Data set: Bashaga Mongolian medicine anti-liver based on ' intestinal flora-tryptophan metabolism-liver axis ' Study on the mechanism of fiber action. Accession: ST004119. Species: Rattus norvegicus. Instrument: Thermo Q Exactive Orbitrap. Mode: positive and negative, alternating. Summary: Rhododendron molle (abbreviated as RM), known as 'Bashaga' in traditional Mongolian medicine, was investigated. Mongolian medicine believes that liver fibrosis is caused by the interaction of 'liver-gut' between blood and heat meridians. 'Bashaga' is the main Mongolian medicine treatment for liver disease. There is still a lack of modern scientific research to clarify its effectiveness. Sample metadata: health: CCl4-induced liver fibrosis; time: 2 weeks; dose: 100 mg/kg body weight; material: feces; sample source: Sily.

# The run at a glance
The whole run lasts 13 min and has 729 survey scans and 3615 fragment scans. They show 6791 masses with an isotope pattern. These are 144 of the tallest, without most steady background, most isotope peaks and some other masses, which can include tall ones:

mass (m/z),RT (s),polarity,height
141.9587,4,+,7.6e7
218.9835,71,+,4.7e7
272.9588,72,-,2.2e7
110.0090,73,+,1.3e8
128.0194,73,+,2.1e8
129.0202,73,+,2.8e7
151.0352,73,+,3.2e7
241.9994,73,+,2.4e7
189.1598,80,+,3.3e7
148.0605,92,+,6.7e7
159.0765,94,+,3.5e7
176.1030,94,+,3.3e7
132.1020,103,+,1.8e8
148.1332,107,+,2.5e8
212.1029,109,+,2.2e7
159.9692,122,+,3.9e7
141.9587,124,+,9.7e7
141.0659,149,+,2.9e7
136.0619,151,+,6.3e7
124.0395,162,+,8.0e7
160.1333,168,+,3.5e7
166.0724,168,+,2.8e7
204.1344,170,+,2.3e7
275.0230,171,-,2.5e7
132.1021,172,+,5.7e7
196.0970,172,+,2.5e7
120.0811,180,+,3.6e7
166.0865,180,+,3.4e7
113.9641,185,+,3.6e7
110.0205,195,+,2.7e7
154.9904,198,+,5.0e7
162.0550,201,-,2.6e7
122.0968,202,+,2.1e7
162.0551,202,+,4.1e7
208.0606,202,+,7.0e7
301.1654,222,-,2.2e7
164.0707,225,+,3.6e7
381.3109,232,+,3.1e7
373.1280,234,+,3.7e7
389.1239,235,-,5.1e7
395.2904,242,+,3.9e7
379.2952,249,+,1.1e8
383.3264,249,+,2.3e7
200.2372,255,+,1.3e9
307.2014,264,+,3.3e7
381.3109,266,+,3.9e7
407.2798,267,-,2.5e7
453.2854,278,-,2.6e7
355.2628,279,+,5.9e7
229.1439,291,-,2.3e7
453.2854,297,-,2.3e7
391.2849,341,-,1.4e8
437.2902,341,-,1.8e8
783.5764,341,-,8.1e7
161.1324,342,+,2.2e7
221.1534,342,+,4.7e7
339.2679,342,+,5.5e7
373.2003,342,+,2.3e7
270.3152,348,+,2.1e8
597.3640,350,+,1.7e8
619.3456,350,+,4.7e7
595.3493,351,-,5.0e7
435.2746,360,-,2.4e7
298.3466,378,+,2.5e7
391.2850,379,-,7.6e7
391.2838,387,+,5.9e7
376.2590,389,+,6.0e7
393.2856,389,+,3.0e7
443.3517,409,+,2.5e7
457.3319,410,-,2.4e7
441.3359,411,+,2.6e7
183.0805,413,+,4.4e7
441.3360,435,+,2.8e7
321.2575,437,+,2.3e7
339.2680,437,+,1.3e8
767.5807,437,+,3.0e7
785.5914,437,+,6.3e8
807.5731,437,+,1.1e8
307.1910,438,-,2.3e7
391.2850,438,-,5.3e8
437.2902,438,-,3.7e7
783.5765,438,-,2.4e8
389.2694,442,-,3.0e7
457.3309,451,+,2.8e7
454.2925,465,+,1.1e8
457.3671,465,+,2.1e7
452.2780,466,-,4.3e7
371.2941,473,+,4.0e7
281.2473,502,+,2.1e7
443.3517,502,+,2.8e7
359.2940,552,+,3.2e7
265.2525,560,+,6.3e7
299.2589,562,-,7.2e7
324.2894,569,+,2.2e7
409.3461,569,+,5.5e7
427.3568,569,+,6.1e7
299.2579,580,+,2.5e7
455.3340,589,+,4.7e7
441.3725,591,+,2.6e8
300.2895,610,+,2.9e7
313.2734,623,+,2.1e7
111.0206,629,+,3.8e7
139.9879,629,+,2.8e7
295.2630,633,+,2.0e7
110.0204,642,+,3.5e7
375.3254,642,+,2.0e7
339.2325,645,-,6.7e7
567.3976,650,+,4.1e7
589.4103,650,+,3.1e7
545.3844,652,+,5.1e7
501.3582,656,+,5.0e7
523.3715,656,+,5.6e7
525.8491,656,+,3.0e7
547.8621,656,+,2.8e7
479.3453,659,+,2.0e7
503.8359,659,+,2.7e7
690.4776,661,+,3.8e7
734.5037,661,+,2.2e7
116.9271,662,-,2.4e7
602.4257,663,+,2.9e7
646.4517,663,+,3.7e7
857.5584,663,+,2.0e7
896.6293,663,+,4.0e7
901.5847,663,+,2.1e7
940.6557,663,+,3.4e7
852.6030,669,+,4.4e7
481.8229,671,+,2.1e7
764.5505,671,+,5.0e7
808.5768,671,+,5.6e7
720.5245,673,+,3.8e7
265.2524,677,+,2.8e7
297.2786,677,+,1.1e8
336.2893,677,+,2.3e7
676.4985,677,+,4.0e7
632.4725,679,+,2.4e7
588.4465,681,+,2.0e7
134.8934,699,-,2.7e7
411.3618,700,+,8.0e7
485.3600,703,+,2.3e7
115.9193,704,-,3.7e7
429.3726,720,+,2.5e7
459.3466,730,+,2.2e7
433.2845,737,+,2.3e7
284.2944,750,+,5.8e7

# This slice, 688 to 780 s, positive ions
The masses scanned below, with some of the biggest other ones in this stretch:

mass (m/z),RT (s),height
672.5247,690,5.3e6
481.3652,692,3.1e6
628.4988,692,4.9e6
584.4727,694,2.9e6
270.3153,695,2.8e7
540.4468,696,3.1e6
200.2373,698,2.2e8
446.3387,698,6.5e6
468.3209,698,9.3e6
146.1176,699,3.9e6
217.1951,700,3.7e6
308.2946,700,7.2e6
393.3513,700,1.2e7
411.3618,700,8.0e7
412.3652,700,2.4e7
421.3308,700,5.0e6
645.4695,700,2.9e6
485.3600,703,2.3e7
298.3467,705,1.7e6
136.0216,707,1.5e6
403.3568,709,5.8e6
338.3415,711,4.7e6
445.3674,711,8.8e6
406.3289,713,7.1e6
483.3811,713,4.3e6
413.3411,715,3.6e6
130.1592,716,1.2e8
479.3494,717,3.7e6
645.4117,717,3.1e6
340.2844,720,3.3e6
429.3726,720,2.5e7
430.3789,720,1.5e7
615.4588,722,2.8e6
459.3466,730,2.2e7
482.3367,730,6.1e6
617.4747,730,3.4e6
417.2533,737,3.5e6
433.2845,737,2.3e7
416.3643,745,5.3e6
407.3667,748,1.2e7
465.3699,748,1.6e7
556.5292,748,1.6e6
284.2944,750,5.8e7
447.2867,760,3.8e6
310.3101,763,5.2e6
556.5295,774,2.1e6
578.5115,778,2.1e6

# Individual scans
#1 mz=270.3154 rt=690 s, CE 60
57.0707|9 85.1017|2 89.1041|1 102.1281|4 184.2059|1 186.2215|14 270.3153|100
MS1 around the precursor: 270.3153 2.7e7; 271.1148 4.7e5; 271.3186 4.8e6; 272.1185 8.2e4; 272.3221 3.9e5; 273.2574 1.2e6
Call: The ion is C18H40N+. Estimated probability 1.00. Likely class: Organonitrogen compounds.
Annotated peaks:
270.3153 precursor
186.2215 C12H28N+
184.2059 C12H26N+
102.1281 C6H16N+
85.1017 C6H13+
57.0707 C4H9+

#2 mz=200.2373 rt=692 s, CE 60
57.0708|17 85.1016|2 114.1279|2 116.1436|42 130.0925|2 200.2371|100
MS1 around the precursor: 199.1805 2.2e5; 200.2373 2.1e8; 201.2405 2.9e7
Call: The ion is C13H30N+. Estimated probability 0.99.
Annotated peaks:
200.2371 precursor
116.1436 C7H18N+
114.1279 C7H16N+
85.1016 C6H13+
57.0708 C4H9+

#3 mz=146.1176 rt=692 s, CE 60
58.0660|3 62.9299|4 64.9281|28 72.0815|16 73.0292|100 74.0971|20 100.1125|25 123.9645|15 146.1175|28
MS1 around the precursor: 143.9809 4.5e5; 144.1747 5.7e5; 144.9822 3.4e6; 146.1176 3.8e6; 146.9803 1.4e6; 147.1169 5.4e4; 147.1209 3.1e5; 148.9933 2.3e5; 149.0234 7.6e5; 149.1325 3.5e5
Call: The ion is C7H16NO2+. Estimated probability 1.00.
Annotated peaks:
146.1175 precursor
100.1125 C6H14N+
74.0971 C4H12N+
73.0292 C3H5O2+
72.0815 C4H10N+

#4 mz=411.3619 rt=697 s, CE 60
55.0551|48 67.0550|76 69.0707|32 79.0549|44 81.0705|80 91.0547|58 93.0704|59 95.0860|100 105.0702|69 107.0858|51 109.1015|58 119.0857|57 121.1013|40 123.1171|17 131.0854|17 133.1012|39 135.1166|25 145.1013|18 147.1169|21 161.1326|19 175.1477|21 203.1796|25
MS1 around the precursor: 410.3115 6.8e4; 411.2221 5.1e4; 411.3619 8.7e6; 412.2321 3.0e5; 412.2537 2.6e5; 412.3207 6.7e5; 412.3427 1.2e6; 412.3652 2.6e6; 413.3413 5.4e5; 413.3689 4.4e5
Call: The ion is C29H47O+. Estimated probability 1.00.
Annotated peaks:
203.1796 C15H23+
161.1326 C12H17+
147.1169 C11H15+
145.1013 C11H13+
135.1166 C10H15+
133.1012 C10H13+
131.0854 C10H11+
123.1171 C9H15+
121.1013 C9H13+
119.0857 C9H11+
109.1015 C8H13+
107.0858 C8H11+
105.0702 C8H9+
95.0860 C7H11+
93.0704 C7H9+
91.0547 C7H7+
81.0705 C6H9+
79.0549 C6H7+
69.0707 C5H9+
67.0550 C5H7+
55.0551 C4H7+

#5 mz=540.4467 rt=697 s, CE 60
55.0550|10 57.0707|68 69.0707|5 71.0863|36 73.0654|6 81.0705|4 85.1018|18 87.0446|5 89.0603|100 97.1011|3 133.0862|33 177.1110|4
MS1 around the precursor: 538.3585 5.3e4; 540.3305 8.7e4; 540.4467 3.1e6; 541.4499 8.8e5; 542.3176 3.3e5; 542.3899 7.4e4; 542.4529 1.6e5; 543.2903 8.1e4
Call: Likely formula C28H58O8 ([M+NH4]+, ion C28H62NO8+). Estimated probability 0.97.
Chance of each structure for C28H58O8 [M+NH4]+:
CCCCCCCCCCCCCCOCCOCCOCCOCCOCCOCCOCCO (48%)
something else (52%)
Annotated peaks:
87.0446 C4H7O2+
85.1018 C6H13+
81.0705 C6H9+
73.0654 C4H9O+
71.0863 C5H11+
69.0707 C5H9+
57.0707 C4H9+
55.0550 C4H7+

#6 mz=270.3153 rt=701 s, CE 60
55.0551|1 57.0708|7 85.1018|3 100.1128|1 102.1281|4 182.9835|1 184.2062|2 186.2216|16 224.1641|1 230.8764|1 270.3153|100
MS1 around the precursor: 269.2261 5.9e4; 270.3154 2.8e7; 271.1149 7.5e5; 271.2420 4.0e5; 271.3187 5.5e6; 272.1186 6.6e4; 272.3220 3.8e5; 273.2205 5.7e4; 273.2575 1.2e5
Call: The ion is C18H40N+. Estimated probability 1.00.
Annotated peaks:
270.3153 precursor
186.2216 C12H28N+
184.2062 C12H26N+
102.1281 C6H16N+
85.1018 C6H13+
57.0708 C4H9+
55.0551 C4H7+

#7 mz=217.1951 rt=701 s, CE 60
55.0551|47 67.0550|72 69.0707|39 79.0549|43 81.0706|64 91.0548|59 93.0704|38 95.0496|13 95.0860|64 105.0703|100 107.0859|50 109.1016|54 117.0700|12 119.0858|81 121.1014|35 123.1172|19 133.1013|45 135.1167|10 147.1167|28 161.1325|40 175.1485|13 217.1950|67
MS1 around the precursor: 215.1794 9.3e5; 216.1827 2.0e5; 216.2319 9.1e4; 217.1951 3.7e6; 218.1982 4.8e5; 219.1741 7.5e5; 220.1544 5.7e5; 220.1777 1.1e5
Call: The ion is C16H25+. Estimated probability 0.99.
Annotated peaks:
217.1950 precursor
175.1485 C13H19+
161.1325 C12H17+
147.1167 C11H15+
135.1167 C10H15+
133.1013 C10H13+
123.1172 C9H15+
121.1014 C9H13+
119.0858 C9H11+
117.0700 C9H9+
109.1016 C8H13+
107.0859 C8H11+
105.0703 C8H9+
95.0860 C7H11+
93.0704 C7H9+
91.0548 C7H7+
81.0706 C6H9+
79.0549 C6H7+
69.0707 C5H9+
67.0550 C5H7+
55.0551 C4H7+

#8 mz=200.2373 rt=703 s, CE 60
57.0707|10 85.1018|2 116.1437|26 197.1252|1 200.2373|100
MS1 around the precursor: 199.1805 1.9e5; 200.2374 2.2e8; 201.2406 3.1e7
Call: The ion is C13H30N+. Estimated probability 1.00.
Annotated peaks:
200.2373 precursor
116.1437 C7H18N+
85.1018 C6H13+
57.0707 C4H9+

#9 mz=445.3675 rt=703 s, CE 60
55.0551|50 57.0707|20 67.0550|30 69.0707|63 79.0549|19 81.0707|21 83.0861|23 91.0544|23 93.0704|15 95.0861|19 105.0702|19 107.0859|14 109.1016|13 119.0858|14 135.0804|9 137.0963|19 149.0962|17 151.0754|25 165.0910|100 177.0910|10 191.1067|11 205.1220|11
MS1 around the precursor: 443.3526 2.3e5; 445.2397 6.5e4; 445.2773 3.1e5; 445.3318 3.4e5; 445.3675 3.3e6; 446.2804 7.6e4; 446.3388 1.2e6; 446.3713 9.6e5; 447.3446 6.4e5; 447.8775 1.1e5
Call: The ion is C29H49O3+. Estimated probability 1.00. Likely class: Prenol lipids.
Annotated peaks:
191.1067 C12H15O2+
177.0910 C11H13O2+
165.0910 C10H13O2+
151.0754 C9H11O2+
149.0962 C10H13O+
137.0963 C9H13O+
135.0804 C9H11O+
119.0858 C9H11+
109.1016 C8H13+
107.0859 C8H11+
105.0702 C8H9+
95.0861 C7H11+
93.0704 C7H9+
91.0544 C7H7+
83.0861 C6H11+
81.0707 C6H9+
79.0549 C6H7+
69.0707 C5H9+
67.0550 C5H7+
57.0707 C4H9+
55.0551 C4H7+

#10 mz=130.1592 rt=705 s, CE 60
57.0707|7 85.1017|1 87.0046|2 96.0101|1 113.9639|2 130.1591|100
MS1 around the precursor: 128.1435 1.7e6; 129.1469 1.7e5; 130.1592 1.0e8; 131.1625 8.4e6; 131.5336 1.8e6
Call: The ion is C8H20N+. Estimated probability 0.92. Likely class: Organonitrogen compounds.
Annotated peaks:
130.1591 precursor
85.1017 C6H13+
57.0707 C4H9+

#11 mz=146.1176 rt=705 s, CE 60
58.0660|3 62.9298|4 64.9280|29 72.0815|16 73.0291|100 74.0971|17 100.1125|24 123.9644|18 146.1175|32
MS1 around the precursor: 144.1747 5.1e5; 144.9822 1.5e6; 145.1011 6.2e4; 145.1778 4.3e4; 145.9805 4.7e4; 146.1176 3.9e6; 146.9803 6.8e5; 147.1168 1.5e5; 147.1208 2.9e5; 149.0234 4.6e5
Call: The ion is C7H16NO2+. Estimated probability 1.00.
Annotated peaks:
146.1175 precursor
100.1125 C6H14N+
74.0971 C4H12N+
73.0291 C3H5O2+
72.0815 C4H10N+

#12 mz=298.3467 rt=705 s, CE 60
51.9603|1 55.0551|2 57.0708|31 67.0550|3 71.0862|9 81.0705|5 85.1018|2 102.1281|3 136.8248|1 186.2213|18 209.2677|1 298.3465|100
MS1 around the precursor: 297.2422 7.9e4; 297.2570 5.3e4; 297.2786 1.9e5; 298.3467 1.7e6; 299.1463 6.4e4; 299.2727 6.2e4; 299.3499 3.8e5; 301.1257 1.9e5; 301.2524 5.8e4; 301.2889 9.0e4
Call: The ion is C20H44N+. Estimated probability 1.00.
Annotated peaks:
298.3465 precursor
102.1281 C6H16N+
85.1018 C6H13+
71.0862 C5H11+
57.0708 C4H9+
55.0551 C4H7+

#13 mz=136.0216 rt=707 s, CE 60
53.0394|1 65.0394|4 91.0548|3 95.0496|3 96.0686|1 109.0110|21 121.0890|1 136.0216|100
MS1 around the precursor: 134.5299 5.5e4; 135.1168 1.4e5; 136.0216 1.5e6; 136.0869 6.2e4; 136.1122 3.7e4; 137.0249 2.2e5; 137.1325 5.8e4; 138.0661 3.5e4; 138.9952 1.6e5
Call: The ion is C7H6NS+. Estimated probability 1.00.
Annotated peaks:
136.0216 precursor
109.0110 C6H5S+
65.0394 C5H5+

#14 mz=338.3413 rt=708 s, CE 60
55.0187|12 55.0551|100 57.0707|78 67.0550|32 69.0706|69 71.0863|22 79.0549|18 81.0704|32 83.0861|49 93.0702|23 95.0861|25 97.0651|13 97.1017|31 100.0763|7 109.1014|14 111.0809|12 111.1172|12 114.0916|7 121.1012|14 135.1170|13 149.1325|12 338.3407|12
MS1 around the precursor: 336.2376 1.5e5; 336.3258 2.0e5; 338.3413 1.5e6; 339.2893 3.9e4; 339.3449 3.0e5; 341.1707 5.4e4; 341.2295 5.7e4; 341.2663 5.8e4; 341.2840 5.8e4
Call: The ion is C22H44NO+. Estimated probability 1.00.
Annotated peaks:
338.3407 precursor
149.1325 C11H17+
135.1170 C10H15+
121.1012 C9H13+
114.0916 C6H12NO+
111.1172 C8H15+
111.0809 C7H11O+
109.1014 C8H13+
100.0763 C5H10NO+
97.1017 C7H13+
97.0651 C6H9O+
95.0861 C7H11+
93.0702 C7H9+
83.0861 C6H11+
81.0704 C6H9+
79.0549 C6H7+
71.0863 C5H11+
69.0706 C5H9+
67.0550 C5H7+
57.0707 C4H9+
55.0551 C4H7+
55.0187 C3H3O+

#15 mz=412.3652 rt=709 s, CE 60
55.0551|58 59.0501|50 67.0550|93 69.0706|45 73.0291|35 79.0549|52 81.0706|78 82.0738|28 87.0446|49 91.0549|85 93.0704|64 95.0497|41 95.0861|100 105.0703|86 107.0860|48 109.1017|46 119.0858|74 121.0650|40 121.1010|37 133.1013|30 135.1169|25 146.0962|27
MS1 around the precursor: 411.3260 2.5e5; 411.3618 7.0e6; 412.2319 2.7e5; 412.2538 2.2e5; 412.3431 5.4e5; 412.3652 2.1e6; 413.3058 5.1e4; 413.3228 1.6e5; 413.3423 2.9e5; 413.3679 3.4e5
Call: The ion is C29H47O+. What was isolated is the M+1 isotope of that ion. Estimated probability 0.98.

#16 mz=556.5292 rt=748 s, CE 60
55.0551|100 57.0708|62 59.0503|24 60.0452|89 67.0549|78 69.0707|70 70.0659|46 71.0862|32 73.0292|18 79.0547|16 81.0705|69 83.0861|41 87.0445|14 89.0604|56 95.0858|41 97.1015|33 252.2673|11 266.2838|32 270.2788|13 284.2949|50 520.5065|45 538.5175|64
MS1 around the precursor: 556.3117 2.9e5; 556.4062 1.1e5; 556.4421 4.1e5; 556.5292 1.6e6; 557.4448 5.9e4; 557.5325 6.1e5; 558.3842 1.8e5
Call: Tentatively the lipid Cer 34:0;O3 (C34H69NO4, [M+H]+). Estimated probability 0.69.
Annotated peaks:
97.1015 C7H13+
95.0858 C7H11+
87.0445 C4H7O2+
83.0861 C6H11+
81.0705 C6H9+
79.0547 C6H7+
73.0292 C3H5O2+
71.0862 C5H11+
70.0659 C4H8N+
69.0707 C5H9+
67.0549 C5H7+
60.0452 C2H6NO+
59.0503 C3H7O+
57.0708 C4H9+
55.0551 C4H7+

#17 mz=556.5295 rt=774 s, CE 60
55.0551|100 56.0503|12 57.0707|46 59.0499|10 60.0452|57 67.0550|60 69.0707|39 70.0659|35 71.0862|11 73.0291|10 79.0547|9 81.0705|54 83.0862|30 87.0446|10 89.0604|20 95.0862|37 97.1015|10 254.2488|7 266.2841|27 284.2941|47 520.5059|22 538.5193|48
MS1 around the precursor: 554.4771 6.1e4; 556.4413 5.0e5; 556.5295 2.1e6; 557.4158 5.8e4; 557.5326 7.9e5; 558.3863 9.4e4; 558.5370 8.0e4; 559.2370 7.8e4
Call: Tentatively the lipid Cer 34:0;O3 (C34H69NO4, [M+H]+). Estimated probability 0.69.
Annotated peaks:
254.2488 C16H32NO+
97.1015 C7H13+
95.0862 C7H11+
87.0446 C4H7O2+
83.0862 C6H11+
81.0705 C6H9+
79.0547 C6H7+
73.0291 C3H5O2+
71.0862 C5H11+
70.0659 C4H8N+
69.0707 C5H9+
67.0550 C5H7+
60.0452 C2H6NO+
59.0499 C3H7O+
57.0707 C4H9+
56.0503 C3H6N+
55.0551 C4H7+

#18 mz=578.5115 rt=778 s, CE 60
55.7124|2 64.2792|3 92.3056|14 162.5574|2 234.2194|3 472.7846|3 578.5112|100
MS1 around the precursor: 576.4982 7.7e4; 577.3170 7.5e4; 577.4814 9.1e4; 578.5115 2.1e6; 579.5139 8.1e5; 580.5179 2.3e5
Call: The ion is C34H69NNaO4+. Another ion of the same compound would help confirm this.

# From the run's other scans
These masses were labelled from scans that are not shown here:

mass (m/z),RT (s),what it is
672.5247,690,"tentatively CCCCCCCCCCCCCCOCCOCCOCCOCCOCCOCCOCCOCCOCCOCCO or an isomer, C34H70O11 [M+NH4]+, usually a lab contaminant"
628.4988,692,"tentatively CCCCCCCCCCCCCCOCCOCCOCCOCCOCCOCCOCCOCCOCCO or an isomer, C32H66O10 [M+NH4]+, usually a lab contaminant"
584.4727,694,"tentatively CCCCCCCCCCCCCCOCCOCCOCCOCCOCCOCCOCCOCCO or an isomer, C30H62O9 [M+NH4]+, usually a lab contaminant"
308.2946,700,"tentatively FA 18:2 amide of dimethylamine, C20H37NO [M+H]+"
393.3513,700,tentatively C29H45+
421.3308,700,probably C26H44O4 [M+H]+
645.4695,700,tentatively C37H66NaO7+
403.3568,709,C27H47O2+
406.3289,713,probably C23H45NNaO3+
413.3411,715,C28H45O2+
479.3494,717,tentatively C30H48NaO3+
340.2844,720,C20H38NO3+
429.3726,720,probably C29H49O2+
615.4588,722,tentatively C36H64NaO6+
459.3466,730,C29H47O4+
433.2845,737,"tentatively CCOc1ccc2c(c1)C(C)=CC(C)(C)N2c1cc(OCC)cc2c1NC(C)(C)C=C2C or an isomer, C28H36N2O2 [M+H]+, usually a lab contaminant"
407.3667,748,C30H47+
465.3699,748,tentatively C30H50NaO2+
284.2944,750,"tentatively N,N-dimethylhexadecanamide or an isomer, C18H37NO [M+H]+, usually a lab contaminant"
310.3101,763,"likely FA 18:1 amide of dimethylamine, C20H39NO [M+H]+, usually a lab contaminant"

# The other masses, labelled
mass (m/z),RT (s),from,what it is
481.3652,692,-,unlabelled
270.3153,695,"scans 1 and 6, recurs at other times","C18H40N+ (perhaps background, or a peak's tail)"
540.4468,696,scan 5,"probably C28H58O8 [M+NH4]+, in a PEG-type series, so probably a contaminant"
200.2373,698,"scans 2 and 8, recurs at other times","C13H30N+ (perhaps background, or a peak's tail)"
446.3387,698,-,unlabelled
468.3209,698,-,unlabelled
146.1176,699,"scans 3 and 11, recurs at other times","C7H16NO2+ (perhaps background, or a peak's tail)"
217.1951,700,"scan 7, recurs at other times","C16H25+ (perhaps background, or a peak's tail)"
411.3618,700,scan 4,C29H47O+
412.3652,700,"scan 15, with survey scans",probably an isotope peak of 411.3618
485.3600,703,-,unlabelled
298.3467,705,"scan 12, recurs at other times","C20H44N+ (perhaps background, or a peak's tail)"
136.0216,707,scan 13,C7H6NS+
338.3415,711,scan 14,C22H44NO+
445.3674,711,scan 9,C29H49O3+
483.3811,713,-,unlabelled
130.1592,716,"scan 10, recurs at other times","C8H20N+ (perhaps background, or a peak's tail)"
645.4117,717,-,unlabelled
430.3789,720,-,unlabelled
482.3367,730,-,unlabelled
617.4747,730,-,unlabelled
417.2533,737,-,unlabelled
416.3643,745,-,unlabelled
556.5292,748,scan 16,"tentatively Cer 34:0;O3, C34H69NO4 [M+H]+"
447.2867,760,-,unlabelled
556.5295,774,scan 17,"tentatively Cer 34:0;O3, C34H69NO4 [M+H]+"
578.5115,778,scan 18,probably C34H69NNaO4+